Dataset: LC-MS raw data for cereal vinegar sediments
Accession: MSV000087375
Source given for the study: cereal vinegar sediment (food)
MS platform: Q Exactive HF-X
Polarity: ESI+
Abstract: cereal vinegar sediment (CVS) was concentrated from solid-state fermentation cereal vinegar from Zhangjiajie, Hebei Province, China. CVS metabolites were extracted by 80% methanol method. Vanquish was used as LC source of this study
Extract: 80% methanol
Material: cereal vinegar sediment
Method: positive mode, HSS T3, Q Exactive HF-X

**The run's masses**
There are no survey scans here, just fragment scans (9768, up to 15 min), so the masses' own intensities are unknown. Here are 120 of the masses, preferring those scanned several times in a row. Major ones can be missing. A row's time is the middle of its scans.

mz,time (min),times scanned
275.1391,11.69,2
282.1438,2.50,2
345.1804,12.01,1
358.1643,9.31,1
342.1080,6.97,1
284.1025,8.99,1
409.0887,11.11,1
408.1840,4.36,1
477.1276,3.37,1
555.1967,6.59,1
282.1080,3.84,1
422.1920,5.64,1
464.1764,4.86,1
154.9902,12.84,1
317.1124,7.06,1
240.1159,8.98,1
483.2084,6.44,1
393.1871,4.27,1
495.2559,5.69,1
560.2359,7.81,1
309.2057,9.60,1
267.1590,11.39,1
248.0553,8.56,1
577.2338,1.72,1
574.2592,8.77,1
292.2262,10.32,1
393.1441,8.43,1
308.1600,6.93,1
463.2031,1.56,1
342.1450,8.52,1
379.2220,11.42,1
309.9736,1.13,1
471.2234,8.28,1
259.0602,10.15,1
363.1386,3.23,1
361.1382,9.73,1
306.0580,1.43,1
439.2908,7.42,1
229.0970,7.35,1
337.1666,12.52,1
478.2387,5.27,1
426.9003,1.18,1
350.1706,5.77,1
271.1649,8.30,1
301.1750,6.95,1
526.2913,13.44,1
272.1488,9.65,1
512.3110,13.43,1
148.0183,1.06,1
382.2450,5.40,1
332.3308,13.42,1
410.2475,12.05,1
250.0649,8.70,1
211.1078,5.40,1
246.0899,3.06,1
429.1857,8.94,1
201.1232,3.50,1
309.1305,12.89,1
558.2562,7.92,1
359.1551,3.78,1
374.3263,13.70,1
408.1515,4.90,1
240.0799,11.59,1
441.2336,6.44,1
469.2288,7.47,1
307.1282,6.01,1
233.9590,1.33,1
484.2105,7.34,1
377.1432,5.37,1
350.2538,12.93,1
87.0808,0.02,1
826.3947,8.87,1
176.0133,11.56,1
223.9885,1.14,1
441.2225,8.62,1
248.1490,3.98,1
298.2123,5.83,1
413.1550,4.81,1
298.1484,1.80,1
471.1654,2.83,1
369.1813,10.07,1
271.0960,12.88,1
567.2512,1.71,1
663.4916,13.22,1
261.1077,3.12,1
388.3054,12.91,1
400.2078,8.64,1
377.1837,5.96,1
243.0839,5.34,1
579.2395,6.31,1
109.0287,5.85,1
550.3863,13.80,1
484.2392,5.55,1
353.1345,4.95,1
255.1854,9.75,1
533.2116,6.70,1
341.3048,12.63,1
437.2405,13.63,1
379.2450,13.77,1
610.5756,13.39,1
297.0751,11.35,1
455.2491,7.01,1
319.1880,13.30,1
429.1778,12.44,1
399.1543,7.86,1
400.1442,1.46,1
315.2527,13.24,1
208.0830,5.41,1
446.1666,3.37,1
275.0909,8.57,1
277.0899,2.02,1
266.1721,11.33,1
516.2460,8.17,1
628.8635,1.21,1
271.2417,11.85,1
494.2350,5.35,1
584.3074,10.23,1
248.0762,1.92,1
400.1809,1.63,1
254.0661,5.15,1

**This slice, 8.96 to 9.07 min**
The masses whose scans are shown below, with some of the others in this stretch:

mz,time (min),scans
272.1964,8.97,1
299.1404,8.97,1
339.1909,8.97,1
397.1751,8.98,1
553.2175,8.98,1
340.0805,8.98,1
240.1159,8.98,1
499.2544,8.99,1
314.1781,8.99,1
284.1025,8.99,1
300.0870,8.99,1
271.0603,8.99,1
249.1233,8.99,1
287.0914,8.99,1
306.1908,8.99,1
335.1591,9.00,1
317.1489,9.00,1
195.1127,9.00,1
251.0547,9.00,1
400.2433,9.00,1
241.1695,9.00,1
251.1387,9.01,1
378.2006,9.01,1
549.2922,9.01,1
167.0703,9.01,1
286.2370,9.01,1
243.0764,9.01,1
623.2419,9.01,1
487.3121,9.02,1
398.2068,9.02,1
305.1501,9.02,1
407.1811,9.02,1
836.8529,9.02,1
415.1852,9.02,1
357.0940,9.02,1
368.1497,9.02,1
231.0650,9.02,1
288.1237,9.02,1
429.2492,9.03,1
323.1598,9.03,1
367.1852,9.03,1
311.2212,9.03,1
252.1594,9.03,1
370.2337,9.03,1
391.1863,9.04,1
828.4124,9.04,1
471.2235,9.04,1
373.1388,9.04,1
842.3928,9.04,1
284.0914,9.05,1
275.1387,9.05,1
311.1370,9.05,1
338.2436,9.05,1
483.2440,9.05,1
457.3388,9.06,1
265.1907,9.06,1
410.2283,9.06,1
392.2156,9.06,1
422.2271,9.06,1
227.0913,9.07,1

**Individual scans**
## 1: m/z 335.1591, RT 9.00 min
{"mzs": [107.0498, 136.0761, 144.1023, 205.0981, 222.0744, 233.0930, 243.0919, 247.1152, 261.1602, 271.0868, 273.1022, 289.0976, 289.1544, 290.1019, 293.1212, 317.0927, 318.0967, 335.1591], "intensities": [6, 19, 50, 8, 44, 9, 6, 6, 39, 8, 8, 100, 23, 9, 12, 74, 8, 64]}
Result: Neutral losses: CH2O2 to 289.1544, C2H2O3 to 261.1602. Fragments with one fitting formula: 144.1023 C7H14NO2+, 136.0761 C8H10NO+, 107.0498 C7H7O+.

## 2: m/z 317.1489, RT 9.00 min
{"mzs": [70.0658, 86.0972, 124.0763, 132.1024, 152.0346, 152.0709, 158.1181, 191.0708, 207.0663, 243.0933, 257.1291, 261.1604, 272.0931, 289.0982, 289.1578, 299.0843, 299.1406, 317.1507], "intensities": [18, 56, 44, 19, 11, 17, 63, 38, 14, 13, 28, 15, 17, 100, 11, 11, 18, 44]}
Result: Likely metal adduct ion. Confidence 0.57.

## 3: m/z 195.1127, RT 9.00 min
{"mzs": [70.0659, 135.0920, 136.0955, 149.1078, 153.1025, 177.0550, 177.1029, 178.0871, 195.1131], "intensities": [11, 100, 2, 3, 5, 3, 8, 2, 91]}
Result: Ion formula C10H15N2O2+; adduct and structure open. Confidence 1.00.
Peak assignments:
70.0659 = C4H8N+
135.0920 = C8H11N2+
153.1025 = C8H13N2O+
177.1029 = C10H13N2O+
195.1131 = C10H15N2O2+ precursor

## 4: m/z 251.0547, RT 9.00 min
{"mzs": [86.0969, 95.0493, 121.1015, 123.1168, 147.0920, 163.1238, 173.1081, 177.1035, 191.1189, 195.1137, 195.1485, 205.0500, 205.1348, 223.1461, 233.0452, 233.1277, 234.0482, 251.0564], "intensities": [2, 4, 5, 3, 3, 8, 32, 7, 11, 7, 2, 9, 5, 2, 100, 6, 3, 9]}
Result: Likely formula C12H10O6 ([M+H]+, ion C12H11O6+). Confidence 0.73.
Peak assignments:
205.0500 = C11H9O4+
233.0452 = C12H9O5+
251.0564 = C12H11O6+ precursor

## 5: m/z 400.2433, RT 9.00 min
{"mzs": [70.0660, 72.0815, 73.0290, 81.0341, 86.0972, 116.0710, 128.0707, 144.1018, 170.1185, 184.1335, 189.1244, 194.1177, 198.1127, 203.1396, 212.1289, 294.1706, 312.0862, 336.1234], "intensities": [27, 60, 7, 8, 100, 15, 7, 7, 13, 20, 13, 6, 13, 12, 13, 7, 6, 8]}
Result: Ion formula probably C19H34N3O6+. Confidence 0.56.
Peak assignments:
70.0660 = C4H8N+
72.0815 = C4H10N+
73.0290 = C3H5O2+
81.0341 = C5H5O+
86.0972 = C5H12N+
116.0710 = C5H10NO2+
128.0707 = C6H10NO2+
144.1018 = C7H14NO2+
170.1185 = C9H16NO2+
184.1335 = C10H18NO2+
189.1244 = C8H17N2O3+
194.1177 = C11H16NO2+
198.1127 = C10H16NO3+
203.1396 = C9H19N2O3+
212.1289 = C11H18NO3+
294.1706 = C16H24NO4+

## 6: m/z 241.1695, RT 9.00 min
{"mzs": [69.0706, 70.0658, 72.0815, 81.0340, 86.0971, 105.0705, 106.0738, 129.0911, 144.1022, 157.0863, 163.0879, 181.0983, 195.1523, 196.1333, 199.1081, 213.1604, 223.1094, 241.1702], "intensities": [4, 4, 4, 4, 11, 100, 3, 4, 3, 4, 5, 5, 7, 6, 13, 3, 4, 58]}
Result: Ranked ion formulas (unconfirmed): C16H21N2+, score 0.55. If right, neutral C16H20N2, [M+H]+. Under C16H21N2+: peaks explained: 105.0705 C8H9+, 86.0971 C5H12N+, 72.0815 C4H10N+, 70.0658 C4H8N+.

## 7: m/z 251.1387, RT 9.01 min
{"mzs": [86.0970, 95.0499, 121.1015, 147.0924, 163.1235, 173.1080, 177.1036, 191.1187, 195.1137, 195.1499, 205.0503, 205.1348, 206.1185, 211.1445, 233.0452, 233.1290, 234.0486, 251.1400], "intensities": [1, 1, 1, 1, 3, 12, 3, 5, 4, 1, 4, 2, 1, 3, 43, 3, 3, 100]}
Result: Ion formula probably C13H19N2O3+.

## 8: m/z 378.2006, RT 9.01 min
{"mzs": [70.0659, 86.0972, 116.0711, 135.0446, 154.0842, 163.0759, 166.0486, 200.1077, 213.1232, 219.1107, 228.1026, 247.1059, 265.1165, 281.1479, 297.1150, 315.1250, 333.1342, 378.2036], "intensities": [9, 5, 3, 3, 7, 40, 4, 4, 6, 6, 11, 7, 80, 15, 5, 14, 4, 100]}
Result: Fragments with one fitting formula: 86.0972 C5H12N+, 70.0659 C4H8N+.

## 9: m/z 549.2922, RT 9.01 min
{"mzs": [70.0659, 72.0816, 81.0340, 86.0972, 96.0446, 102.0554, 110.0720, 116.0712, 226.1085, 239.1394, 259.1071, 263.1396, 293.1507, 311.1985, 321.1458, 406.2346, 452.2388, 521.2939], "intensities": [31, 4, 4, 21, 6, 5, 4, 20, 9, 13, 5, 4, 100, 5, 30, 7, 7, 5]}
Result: Ion formula probably C27H41N4O8+. Another ion of the same compound would help confirm this. Confidence 0.65.
Peak assignments:
70.0659 = C4H8N+
86.0972 = C5H12N+
96.0446 = C5H6NO+
102.0554 = C4H8NO2+
110.0720 = C5H8N3+
116.0712 = C5H10NO2+
226.1085 = C11H16NO4+
239.1394 = C12H19N2O3+
263.1396 = C14H19N2O3+
293.1507 = C15H21N2O4+
311.1985 = C16H27N2O4+
321.1458 = C16H21N2O5+
406.2346 = C21H32N3O5+

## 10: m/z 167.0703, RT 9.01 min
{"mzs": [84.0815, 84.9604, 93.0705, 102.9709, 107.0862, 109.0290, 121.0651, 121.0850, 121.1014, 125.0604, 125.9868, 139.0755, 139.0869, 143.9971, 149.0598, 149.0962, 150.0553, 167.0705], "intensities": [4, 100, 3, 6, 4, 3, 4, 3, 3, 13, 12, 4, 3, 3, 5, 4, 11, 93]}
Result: Likely formula C9H10O3 ([M+H]+, ion C9H11O3+). Some main peaks are unassigned, so the spectrum may be mixed.

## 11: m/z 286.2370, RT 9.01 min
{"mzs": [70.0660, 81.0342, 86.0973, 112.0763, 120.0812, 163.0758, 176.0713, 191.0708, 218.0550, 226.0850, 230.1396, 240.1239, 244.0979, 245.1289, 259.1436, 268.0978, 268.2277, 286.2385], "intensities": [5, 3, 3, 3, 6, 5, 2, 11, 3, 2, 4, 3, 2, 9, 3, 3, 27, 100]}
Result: Neutral losses: H2O to 268.2277. Fragments with one fitting formula: 112.0763 C6H10NO+, 86.0973 C5H12N+, 81.0342 C5H5O+.

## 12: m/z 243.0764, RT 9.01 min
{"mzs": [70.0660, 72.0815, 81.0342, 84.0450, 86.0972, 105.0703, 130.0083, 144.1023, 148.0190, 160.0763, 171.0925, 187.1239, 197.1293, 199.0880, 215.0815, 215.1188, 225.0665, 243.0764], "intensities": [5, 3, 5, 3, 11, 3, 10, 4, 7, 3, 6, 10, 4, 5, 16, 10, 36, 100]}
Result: Likely formula C13H10N2O3 ([M+H]+, ion C13H11N2O3+). Confidence 0.78.
Peak assignments:
81.0342 = C5H5O+
84.0450 = C4H6NO+
160.0763 = C10H10NO+
171.0925 = C11H11N2+
199.0880 = C12H11N2O+
215.0815 = C12H11N2O2+
225.0665 = C13H9N2O2+
243.0764 = C13H11N2O3+ precursor

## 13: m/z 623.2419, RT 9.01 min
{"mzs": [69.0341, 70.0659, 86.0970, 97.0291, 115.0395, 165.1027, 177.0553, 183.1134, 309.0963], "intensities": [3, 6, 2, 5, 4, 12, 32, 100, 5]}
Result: Fragments with one fitting formula: 165.1027 C9H13N2O+, 70.0659 C4H8N+. Ranked ion formulas (unconfirmed): C24H39N4O15+, score 0.13.

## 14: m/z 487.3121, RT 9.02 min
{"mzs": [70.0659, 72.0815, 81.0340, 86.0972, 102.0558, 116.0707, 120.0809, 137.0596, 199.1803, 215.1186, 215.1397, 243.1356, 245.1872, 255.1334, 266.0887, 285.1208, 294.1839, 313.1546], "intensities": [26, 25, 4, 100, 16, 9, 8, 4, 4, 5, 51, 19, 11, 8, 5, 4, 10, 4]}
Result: Fragments with one fitting formula: 120.0809 C8H10N+, 116.0707 C5H10NO2+, 102.0558 C4H8NO2+, 86.0972 C5H12N+, 72.0815 C4H10N+, 70.0659 C4H8N+.

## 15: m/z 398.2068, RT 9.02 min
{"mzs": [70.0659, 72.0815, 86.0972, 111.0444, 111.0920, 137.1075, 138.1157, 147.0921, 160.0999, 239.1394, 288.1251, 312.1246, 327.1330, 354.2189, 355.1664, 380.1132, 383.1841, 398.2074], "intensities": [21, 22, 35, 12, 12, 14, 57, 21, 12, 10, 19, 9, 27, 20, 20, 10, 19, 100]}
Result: Neutral losses: CO2 to 354.2189. Fragments with one fitting formula: 147.0921 C9H11N2+, 137.1075 C8H13N2+, 111.0920 C6H11N2+, 111.0444 C6H7O2+, 86.0972 C5H12N+, 72.0815 C4H10N+, 70.0659 C4H8N+.

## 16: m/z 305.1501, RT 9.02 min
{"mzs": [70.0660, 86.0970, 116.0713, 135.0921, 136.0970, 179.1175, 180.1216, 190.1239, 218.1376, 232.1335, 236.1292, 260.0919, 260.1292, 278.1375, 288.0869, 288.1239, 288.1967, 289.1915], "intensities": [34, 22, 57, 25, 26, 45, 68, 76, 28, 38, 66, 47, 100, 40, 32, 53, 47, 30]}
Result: Ion formula probably C16H21N2O4+. Another ion of the same compound would help confirm this. Confidence 0.57.
Peak assignments:
70.0660 = C4H8N+
86.0970 = C5H12N+
116.0713 = C5H10NO2+
135.0921 = C8H11N2+
136.0970 = C5H14NO3+
190.1239 = C12H16NO+
232.1335 = C14H18NO2+
236.1292 = C13H18NO3+
260.0919 = C14H14NO4+
260.1292 = C15H18NO3+
288.1239 = C16H18NO4+

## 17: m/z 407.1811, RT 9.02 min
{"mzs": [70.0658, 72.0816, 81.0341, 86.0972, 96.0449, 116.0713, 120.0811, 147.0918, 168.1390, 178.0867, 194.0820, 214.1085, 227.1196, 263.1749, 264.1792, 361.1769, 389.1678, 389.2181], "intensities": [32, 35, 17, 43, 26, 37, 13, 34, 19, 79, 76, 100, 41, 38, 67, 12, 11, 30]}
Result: Likely formula C20H26N2O7 ([M+H]+, ion C20H27N2O7+). Confidence 0.85. Class: Carboxylic acids and derivatives.
Peak assignments:
70.0658 = C4H8N+
72.0816 = C4H10N+
81.0341 = C5H5O+
86.0972 = C5H12N+
96.0449 = C5H6NO+
116.0713 = C5H10NO2+
120.0811 = C8H10N+
147.0918 = C9H11N2+
168.1390 = C10H18NO+
178.0867 = C10H12NO2+
194.0820 = C10H12NO3+
214.1085 = C10H16NO4+
227.1196 = C14H15N2O+
361.1769 = C19H25N2O5+

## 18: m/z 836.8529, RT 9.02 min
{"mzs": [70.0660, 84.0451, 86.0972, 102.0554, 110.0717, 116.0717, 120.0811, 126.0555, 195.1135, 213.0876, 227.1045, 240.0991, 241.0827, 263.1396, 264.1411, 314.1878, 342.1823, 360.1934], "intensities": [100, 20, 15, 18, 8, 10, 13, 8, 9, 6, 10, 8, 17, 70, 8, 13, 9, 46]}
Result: Fragments with one fitting formula: 126.0555 C6H8NO2+, 120.0811 C8H10N+, 110.0717 C5H8N3+, 102.0554 C4H8NO2+, 86.0972 C5H12N+, 84.0451 C4H6NO+.

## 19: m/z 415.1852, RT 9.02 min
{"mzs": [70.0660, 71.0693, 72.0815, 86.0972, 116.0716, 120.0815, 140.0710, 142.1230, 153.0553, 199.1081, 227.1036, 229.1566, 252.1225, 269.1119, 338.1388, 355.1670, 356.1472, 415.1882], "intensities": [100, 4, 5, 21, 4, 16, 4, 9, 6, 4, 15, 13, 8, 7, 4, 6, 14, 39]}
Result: Fragments with one fitting formula: 153.0553 C8H9O3+, 142.1230 C8H16NO+, 120.0815 C8H10N+, 86.0972 C5H12N+.

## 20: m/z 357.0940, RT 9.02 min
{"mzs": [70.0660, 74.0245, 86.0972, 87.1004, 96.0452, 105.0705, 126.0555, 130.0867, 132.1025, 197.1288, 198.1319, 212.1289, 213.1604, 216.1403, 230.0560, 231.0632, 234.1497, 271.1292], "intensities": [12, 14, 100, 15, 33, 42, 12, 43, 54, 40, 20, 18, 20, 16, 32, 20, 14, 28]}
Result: Fragments with one fitting formula: 132.1025 C6H14NO2+, 130.0867 C6H12NO2+, 126.0555 C6H8NO2+, 105.0705 C8H9+, 96.0452 C5H6NO+, 86.0972 C5H12N+, 74.0245 C2H4NO2+.

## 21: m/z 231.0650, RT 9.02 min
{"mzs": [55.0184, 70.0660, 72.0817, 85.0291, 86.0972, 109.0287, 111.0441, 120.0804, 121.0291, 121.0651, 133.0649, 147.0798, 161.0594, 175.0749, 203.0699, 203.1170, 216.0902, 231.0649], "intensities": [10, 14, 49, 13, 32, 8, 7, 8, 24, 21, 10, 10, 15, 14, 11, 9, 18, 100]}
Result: Fragments with one fitting formula: 133.0649 C9H9O+, 121.0651 C8H9O+, 111.0441 C6H7O2+, 109.0287 C6H5O2+, 86.0972 C5H12N+, 85.0291 C4H5O2+, 70.0660 C4H8N+, 55.0184 C3H3O+.

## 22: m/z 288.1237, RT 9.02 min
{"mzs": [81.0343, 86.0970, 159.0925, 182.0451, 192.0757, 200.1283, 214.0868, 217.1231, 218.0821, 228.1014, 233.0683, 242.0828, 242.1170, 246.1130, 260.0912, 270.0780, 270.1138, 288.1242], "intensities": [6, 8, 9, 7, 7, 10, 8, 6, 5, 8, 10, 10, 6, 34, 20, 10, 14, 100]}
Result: Ion formula probably C16H18NO4+. This scan alone may not settle the call. Confidence 0.64.
Peak assignments:
81.0343 = C5H5O+
86.0970 = C5H12N+
182.0451 = C8H8NO4+
214.0868 = C13H12NO2+
217.1231 = C14H17O2+
218.0821 = C12H12NO3+
233.0683 = C12H11NO4+•
242.0828 = C14H12NO3+
246.1130 = C14H16NO3+
270.1138 = C16H16NO3+
288.1242 = C16H18NO4+ precursor

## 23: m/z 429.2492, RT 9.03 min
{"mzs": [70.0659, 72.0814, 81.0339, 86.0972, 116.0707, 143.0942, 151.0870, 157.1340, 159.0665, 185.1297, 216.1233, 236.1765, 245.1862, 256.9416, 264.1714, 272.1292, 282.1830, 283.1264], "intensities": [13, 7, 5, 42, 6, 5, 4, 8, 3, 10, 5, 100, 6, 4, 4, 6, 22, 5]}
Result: Fragments with one fitting formula: 157.1340 C8H17N2O+, 116.0707 C5H10NO2+, 86.0972 C5H12N+, 72.0814 C4H10N+, 70.0659 C4H8N+. Ranked ion formulas (unconfirmed): C23H33N4O4+, score 0.47.

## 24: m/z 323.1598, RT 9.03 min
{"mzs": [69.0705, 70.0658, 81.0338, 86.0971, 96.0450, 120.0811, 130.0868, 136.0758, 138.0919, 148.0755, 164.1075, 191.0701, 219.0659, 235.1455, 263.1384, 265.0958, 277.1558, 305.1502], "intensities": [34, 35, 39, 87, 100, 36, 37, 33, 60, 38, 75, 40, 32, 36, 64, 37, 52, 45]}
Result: Ion formula probably C16H23N2O5+. Confidence 0.72.
Peak assignments:
69.0705 = C5H9+
70.0658 = C4H8N+
81.0338 = C5H5O+
86.0971 = C5H12N+
96.0450 = C5H6NO+
120.0811 = C8H10N+
130.0868 = C6H12NO2+
136.0758 = C8H10NO+
138.0919 = C8H12NO+
148.0755 = C9H10NO+
164.1075 = C10H14NO+
219.0659 = C12H11O4+
235.1455 = C13H19N2O2+
265.0958 = C13H15NO5+•
277.1558 = C15H21N2O3+
305.1502 = C16H21N2O4+

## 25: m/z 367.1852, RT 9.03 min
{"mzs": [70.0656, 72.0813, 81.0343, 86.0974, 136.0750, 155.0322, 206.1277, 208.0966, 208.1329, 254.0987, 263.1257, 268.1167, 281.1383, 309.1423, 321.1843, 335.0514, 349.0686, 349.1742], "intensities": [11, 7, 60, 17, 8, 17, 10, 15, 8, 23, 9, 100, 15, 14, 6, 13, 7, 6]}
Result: Fragments with one fitting formula: 81.0343 C5H5O+, 72.0813 C4H10N+, 70.0656 C4H8N+.

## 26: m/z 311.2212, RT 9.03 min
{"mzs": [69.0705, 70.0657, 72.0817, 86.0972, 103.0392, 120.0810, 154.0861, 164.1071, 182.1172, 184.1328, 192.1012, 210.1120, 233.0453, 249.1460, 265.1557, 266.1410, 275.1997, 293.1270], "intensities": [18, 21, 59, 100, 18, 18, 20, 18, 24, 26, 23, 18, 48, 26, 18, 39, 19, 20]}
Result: Fragments with one fitting formula: 120.0810 C8H10N+, 103.0392 C4H7O3+, 86.0972 C5H12N+, 70.0657 C4H8N+, 69.0705 C5H9+.

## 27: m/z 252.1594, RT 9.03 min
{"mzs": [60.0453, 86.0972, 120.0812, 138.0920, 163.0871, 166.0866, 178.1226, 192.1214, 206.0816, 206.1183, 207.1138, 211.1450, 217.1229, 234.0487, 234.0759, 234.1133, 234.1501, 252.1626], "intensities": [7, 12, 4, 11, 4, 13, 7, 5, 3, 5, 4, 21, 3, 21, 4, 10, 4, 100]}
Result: Neutral losses: H2O to 234.1501, H2O + NH3 to 217.1229, C2H6O to 206.1183. Fragments with one fitting formula: 138.0920 C8H12NO+, 120.0812 C8H10N+, 86.0972 C5H12N+.

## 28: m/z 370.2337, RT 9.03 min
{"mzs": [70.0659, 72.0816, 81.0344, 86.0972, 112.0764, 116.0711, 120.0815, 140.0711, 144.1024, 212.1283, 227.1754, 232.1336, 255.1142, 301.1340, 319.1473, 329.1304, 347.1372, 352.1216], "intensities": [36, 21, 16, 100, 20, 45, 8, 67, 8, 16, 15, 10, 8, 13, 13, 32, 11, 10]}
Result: Ion formula probably C18H32N3O5+. Confidence 0.55.
Peak assignments:
70.0659 = C4H8N+
72.0816 = C4H10N+
81.0344 = C5H5O+
86.0972 = C5H12N+
112.0764 = C6H10NO+
116.0711 = C5H10NO2+
120.0815 = C8H10N+
140.0711 = C7H10NO2+
144.1024 = C7H14NO2+
212.1283 = C11H18NO3+

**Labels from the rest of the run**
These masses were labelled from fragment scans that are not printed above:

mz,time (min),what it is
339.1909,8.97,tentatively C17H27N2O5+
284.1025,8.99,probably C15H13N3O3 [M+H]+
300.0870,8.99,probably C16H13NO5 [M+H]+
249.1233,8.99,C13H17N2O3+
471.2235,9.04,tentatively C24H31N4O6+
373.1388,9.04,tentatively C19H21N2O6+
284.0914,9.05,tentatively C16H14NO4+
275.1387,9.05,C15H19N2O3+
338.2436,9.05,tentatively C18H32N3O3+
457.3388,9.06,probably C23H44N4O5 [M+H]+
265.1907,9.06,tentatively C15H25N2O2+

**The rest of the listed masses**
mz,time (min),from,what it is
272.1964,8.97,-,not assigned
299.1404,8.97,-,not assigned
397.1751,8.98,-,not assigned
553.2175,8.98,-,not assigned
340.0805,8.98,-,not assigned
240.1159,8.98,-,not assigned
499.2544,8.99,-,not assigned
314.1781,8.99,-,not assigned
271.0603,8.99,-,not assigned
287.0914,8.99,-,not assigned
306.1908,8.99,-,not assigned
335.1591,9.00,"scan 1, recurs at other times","not assigned (perhaps background, or a peak's tail)"
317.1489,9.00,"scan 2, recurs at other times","probably a metal adduct ion (perhaps background, or a peak's tail)"
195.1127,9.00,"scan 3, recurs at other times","C10H15N2O2+ (perhaps background, or a peak's tail)"
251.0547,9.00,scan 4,probably C12H10O6 [M+H]+
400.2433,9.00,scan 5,tentatively C19H34N3O6+
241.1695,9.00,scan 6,not assigned
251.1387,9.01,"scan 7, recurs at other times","tentatively C13H19N2O3+ (perhaps background, or a peak's tail)"
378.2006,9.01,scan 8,not assigned
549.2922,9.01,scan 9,tentatively C27H41N4O8+
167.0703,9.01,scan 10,probably C9H10O3 [M+H]+ (the spectrum may be mixed)
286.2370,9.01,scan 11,not assigned
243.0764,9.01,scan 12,probably C13H10N2O3 [M+H]+
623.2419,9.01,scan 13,not assigned
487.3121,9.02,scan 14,not assigned
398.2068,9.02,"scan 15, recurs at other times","not assigned (perhaps background, or a peak's tail)"
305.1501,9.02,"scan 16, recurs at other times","tentatively C16H21N2O4+ (perhaps background, or a peak's tail)"
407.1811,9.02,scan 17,probably C20H26N2O7 [M+H]+
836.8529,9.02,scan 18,not assigned
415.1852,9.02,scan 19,not assigned
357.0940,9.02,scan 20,not assigned
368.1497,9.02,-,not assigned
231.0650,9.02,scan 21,not assigned
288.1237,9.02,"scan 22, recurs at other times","tentatively C16H18NO4+ (perhaps background, or a peak's tail)"
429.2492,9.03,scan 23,not assigned
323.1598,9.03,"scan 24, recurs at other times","tentatively C16H23N2O5+ (perhaps background, or a peak's tail)"
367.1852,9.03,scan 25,not assigned
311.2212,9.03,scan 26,not assigned
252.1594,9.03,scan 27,not assigned
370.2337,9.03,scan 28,tentatively C18H32N3O5+
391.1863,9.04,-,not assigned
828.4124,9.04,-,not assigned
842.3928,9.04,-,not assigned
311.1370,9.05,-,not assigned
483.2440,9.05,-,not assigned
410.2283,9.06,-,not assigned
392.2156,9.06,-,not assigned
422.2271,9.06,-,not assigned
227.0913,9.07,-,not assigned